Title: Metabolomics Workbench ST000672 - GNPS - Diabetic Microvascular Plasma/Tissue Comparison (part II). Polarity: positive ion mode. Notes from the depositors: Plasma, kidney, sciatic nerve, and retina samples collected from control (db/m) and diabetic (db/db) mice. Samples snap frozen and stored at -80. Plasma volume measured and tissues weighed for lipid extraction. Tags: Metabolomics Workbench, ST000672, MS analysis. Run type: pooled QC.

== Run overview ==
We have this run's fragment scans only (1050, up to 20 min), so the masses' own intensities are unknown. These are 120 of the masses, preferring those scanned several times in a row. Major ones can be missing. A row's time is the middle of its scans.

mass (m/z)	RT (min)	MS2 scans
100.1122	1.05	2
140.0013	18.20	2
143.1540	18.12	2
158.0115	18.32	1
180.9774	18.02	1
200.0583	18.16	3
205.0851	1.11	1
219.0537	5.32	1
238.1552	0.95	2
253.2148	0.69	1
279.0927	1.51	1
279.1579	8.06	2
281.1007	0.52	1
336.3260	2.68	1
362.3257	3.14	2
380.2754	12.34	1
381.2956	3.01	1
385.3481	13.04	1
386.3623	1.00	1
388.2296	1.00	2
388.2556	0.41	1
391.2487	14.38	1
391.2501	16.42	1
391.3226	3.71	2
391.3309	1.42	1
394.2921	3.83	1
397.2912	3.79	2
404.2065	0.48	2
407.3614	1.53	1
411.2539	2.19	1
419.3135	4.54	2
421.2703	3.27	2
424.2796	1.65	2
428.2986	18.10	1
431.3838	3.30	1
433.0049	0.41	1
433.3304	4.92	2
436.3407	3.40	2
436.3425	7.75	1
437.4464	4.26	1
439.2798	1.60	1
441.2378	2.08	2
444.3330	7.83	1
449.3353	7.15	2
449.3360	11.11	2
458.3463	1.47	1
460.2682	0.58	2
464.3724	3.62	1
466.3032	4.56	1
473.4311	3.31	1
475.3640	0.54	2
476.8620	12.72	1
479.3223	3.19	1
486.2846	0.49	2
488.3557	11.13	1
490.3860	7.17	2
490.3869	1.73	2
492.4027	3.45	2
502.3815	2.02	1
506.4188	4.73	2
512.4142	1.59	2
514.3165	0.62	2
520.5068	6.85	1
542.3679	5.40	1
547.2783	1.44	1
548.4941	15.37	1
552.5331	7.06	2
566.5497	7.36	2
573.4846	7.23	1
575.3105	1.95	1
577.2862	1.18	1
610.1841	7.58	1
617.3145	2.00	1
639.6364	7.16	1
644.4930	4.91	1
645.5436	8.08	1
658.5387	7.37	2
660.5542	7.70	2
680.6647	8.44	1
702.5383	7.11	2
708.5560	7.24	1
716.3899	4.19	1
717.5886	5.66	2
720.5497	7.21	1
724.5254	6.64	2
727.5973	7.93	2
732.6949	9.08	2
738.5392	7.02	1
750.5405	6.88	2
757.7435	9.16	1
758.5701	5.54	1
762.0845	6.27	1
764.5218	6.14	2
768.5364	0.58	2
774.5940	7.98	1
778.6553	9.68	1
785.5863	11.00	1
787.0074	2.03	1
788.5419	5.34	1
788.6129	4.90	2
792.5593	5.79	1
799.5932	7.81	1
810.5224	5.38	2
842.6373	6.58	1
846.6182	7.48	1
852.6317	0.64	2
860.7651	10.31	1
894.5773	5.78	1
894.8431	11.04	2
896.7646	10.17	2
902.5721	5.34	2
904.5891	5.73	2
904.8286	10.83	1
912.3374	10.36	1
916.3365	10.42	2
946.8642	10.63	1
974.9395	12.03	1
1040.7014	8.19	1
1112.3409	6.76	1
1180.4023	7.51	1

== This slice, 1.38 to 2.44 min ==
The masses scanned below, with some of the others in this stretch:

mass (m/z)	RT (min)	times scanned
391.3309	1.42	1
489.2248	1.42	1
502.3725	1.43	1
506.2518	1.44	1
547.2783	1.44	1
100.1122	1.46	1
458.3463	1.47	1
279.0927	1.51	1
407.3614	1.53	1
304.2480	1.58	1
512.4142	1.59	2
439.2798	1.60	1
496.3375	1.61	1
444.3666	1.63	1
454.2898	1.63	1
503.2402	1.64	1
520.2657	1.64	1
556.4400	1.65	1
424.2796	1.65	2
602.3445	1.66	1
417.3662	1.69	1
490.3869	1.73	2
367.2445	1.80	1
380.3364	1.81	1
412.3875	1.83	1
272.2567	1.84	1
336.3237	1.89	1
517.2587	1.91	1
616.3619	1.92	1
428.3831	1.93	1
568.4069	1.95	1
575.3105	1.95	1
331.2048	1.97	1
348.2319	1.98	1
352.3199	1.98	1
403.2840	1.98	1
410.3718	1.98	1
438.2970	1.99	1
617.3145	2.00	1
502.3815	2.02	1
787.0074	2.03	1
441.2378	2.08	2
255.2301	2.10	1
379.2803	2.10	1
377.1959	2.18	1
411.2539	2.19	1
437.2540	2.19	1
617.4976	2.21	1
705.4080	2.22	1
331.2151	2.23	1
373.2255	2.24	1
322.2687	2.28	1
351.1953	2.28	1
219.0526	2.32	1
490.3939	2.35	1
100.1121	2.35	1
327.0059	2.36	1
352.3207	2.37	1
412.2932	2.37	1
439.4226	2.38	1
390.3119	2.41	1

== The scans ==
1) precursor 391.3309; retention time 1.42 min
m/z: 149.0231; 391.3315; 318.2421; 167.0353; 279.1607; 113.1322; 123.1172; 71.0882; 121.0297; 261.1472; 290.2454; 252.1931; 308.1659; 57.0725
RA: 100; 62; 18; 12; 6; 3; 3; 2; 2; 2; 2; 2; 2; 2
Tentative formulas, best first: C22H48O3P+, score 0.10.

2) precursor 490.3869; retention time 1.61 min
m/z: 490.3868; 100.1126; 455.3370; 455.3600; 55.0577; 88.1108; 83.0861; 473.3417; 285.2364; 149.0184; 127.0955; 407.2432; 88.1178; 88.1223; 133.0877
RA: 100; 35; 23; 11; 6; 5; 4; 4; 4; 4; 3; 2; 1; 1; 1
Best ion formula, uncertain: C30H52NO4+. A better scan would help confirm this.

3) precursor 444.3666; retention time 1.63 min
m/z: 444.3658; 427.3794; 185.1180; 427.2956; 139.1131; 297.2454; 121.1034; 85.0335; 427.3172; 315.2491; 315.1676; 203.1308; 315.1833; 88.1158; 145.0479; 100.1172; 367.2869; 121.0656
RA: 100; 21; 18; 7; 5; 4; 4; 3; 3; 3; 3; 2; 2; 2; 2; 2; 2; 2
Low-mass fragments fit 139.1131 C9H15O+, 121.0656 C8H9O+.

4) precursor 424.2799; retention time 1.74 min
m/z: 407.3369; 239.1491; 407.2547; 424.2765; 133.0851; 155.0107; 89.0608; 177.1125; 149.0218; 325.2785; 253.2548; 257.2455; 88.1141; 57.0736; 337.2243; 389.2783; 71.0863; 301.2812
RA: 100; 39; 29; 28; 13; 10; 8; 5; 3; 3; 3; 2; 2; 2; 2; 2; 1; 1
Losses from the precursor: NH3 to 407.2547. Low-mass fragments fit 89.0608 C4H9O2+.

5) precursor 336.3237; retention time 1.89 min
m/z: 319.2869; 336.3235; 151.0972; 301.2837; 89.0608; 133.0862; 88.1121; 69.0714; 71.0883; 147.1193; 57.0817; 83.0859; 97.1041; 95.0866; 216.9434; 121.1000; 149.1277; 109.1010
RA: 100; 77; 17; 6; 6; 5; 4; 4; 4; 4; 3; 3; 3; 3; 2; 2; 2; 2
Best ion formula, uncertain: C22H42NO+.

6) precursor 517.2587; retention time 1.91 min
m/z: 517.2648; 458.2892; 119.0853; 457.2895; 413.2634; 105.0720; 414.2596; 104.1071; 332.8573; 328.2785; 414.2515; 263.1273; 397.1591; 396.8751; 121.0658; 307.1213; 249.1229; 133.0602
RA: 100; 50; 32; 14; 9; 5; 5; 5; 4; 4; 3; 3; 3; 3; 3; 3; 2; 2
Low-mass fragments fit 121.0658 C8H9O+, 119.0853 C9H11+, 104.1071 C5H14NO+.

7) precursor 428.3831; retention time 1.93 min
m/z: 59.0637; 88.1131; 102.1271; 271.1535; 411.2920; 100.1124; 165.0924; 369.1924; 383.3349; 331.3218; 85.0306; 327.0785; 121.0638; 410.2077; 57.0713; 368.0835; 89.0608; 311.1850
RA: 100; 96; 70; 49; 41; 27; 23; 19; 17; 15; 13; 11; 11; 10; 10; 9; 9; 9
Low-mass fragments fit 102.1271 C6H16N+, 100.1124 C6H14N+, 89.0608 C4H9O2+, 88.1131 C5H14N+.

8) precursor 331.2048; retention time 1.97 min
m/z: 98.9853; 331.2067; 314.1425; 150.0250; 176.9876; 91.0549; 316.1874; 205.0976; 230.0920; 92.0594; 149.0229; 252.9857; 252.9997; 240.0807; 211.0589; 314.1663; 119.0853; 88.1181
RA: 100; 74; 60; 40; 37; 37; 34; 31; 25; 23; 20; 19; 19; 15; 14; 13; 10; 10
Best ion formula, uncertain: C24H27O+. This ion alone may not settle the call. Some main peaks are unassigned, so the spectrum may be mixed.

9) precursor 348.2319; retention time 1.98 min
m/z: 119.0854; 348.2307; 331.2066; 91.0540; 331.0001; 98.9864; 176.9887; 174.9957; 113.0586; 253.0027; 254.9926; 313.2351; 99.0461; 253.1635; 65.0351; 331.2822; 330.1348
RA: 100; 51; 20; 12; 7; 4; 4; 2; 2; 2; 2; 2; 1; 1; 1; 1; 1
Losses from the precursor: NH3 to 331.2066. Low-mass fragments fit 119.0854 C9H11+, 91.0540 C7H7+.

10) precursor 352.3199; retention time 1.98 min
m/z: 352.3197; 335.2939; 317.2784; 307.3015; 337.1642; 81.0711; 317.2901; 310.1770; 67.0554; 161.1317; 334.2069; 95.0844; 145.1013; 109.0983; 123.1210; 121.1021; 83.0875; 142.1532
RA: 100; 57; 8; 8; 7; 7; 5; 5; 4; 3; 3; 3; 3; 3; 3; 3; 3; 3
Best ion formula, uncertain: C22H42NO2+. Estimated probability 0.88.
Peak assignments:
  67.0554: C5H7+
  81.0711: C6H9+
  95.0844: C7H11+
  121.1021: C9H13+
  145.1013: C11H13+
  161.1317: C12H17+
  307.3015: C21H39O+ (CH3NO lost)
  335.2939: C22H39O2+ (NH3 lost)
  352.3197: precursor

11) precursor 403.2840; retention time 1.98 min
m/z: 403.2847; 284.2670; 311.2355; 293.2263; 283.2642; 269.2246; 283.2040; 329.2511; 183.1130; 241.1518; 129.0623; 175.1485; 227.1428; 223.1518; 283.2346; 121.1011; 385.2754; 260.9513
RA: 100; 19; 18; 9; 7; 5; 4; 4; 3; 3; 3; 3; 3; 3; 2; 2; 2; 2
Best ion formula, uncertain: C25H39O4+. Estimated probability 0.80.
Structure candidates for C25H38O4 [M+H]+, most likely first:
  CCC(=O)OC1CCC2C3CCC45CC6(O)CC(CC(C6)C4(C)C3CCC12C)O5 0.21
  CCOC(=O)C(CC1CCC2C3CCC4=CCCCC4(C)C3CCC12C)C(=O)O 0.04
  COC1CC2C(CCC34C(OC(C)=O)OC(C)C3CCC24)C2(C)CCC3CC3C12 0.04
  not listed 0.71
Peak assignments:
  121.1011: C9H13+
  175.1485: C13H19+
  227.1428: C16H19O+ (C9H20O3 lost)
  269.2246: C20H29+ (C5H10O4 lost)
  283.2040: C20H27O+ (C5H12O3 lost)
  283.2642: C18H35O2+ (C7H4O2 lost)
  293.2263: C22H29+
  311.2355: C22H31O+ (C3H8O3 lost)
  385.2754: C25H37O3+ (H2O lost)
  403.2847: precursor

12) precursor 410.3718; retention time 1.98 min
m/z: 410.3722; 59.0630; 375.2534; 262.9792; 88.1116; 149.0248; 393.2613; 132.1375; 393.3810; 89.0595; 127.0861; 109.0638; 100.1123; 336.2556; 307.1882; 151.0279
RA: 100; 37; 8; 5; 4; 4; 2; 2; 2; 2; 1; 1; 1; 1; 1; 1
Low-mass fragments fit 132.1375 C7H18NO+, 88.1116 C5H14N+.

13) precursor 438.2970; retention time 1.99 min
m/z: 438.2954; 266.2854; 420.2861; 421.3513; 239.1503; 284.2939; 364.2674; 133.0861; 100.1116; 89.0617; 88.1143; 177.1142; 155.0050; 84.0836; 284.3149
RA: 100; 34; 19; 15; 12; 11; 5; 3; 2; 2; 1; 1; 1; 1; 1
Probably LPE O-16:1, C21H44NO6P, as [M+H]+. Estimated probability 0.90.
Peak assignments:
  100.1116: C6H14N+
  266.2854: C18H36N+ (C3H9O6P lost)
  284.2939: C18H38NO+ (C3H7O5P lost)
  420.2861: C21H43NO5P+ (H2O lost)
  438.2954: precursor

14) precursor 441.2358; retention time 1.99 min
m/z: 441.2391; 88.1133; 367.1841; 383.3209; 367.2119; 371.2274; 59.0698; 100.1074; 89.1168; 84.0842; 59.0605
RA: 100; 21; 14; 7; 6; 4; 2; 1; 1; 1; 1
Low-mass fragments fit 88.1133 C5H14N+, 59.0605 C2H7N2+.

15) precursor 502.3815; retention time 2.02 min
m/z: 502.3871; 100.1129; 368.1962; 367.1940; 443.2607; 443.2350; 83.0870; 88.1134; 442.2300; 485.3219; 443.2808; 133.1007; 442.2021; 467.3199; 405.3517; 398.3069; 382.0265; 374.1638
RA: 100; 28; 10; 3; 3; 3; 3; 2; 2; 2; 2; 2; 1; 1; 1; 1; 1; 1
Low-mass fragments fit 100.1129 C6H14N+, 88.1134 C5H14N+.

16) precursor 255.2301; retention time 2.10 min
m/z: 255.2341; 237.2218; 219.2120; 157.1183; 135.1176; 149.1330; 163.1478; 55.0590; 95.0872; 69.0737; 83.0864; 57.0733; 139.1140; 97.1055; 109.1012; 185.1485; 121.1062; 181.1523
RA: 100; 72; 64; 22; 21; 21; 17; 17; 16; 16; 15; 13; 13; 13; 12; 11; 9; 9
Composition C16H31O2+; not identified further.

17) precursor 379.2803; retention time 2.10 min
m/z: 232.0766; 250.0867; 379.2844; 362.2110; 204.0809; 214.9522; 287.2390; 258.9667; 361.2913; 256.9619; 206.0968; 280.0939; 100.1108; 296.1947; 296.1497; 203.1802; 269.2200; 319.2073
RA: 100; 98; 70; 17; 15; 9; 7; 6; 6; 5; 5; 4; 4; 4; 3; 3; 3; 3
Composition C23H39O4+; not identified further. A better scan would help confirm this. Some main peaks are unassigned, so the spectrum may be mixed.

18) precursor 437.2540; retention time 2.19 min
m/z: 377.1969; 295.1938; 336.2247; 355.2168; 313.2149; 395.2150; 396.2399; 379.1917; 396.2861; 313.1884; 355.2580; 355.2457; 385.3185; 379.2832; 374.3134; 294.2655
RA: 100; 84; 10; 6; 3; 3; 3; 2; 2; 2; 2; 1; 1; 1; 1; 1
Best ion formula, uncertain: C25H33N4O3+. Estimated probability 0.62.
Peak assignments:
  377.1969: C22H25N4O2+ (C3H8O lost)

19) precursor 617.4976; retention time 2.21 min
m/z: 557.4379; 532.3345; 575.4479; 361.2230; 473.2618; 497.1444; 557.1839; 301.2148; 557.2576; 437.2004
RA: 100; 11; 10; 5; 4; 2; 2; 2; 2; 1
Tentative formulas, best first: C35H69O8+, score 0.35.

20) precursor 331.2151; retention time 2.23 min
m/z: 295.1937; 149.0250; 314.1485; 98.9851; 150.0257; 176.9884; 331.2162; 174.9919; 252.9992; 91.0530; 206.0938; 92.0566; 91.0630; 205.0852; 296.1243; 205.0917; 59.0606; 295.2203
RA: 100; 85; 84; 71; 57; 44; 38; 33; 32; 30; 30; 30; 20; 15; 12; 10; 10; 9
Losses from the precursor: 2 H2O to 295.1937. Low-mass fragments fit 59.0606 C2H7N2+.

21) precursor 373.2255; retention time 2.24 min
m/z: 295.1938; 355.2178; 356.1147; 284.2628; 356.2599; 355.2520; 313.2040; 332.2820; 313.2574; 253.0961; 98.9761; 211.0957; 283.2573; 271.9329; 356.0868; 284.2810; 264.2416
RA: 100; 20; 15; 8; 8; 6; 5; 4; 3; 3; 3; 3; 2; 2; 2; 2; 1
Tentative formulas, best first: C17H33N4O3S+, score 0.11. Losses from the precursor: H2O to 355.2178.

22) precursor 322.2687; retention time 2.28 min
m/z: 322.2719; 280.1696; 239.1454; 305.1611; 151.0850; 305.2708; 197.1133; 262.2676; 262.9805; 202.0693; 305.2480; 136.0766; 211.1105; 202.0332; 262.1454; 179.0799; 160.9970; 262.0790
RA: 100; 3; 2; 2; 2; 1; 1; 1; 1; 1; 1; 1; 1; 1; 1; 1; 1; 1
Composition C18H37NNaO2+; not identified further. This ion alone may not settle the call.

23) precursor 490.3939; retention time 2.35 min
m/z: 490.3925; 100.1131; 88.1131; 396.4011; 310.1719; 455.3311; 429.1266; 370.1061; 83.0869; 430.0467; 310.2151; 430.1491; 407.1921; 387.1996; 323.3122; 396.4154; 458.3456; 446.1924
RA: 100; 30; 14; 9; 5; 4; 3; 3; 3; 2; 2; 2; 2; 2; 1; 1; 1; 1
Low-mass fragments fit 100.1131 C6H14N+, 88.1131 C5H14N+.

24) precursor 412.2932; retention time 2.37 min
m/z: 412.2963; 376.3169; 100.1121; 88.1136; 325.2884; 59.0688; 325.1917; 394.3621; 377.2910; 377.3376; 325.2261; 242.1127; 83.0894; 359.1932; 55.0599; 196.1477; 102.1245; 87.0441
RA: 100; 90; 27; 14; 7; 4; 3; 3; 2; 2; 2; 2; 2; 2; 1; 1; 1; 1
Losses from the precursor: HCl to 376.3169. Low-mass fragments fit 100.1121 C6H14N+.

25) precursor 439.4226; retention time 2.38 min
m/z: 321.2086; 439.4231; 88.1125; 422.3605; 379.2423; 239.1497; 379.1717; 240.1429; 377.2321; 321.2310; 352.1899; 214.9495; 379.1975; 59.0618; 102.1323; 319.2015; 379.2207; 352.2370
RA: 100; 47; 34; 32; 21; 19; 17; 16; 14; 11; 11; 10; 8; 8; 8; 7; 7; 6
Low-mass fragments fit 88.1125 C5H14N+.

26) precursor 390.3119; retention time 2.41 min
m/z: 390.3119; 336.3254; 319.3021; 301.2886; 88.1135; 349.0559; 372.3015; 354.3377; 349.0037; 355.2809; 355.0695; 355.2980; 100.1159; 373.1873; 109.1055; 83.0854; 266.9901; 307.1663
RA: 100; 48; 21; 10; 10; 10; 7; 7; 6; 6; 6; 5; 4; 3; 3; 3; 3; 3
Losses from the precursor: H2O to 372.3015, HCl to 354.3377. Low-mass fragments fit 83.0854 C6H11+.

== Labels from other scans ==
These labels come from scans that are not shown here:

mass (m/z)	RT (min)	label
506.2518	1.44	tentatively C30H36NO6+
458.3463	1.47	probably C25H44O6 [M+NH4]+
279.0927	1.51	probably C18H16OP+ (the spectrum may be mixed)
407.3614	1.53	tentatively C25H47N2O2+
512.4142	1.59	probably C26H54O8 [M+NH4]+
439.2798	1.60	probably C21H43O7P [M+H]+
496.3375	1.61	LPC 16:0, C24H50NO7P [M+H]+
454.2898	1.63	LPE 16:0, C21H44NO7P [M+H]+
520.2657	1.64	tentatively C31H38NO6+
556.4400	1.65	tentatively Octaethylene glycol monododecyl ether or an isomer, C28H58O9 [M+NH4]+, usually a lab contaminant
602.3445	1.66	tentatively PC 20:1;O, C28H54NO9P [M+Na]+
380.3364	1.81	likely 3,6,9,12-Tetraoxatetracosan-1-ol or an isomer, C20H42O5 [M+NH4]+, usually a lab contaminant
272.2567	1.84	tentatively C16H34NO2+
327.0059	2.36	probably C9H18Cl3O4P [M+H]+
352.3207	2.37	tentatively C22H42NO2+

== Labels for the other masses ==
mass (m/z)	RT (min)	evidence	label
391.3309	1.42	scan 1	unlabelled
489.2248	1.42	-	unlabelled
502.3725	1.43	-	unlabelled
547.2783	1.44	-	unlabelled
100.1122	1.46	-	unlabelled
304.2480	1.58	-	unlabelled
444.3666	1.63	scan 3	unlabelled
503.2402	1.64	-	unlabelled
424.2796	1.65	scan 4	unlabelled
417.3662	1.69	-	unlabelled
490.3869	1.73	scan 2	tentatively C30H52NO4+
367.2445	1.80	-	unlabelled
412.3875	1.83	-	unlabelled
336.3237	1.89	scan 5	tentatively C22H42NO+
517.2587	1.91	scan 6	unlabelled
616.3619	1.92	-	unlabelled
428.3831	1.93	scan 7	unlabelled
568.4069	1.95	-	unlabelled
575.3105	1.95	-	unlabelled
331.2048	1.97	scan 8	tentatively C24H27O+ (the spectrum may be mixed)
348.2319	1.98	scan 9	unlabelled
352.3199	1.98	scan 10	tentatively C22H42NO2+
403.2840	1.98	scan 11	tentatively C25H39O4+
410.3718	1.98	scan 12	unlabelled
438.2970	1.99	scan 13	likely LPE O-16:1, C21H44NO6P [M+H]+
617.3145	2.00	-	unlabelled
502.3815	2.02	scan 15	unlabelled
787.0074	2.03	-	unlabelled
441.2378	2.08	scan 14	unlabelled
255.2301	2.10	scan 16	probably C16H31O2+
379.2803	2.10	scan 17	probably C23H39O4+ (the spectrum may be mixed)
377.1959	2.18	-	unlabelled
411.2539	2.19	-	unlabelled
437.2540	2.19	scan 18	tentatively C25H33N4O3+
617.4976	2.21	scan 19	unlabelled
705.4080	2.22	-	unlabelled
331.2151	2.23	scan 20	unlabelled
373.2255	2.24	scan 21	unlabelled
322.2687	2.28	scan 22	probably C18H37NNaO2+
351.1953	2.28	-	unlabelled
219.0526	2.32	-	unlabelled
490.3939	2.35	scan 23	unlabelled
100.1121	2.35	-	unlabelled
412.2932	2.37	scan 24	unlabelled
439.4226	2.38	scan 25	unlabelled
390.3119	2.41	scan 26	unlabelled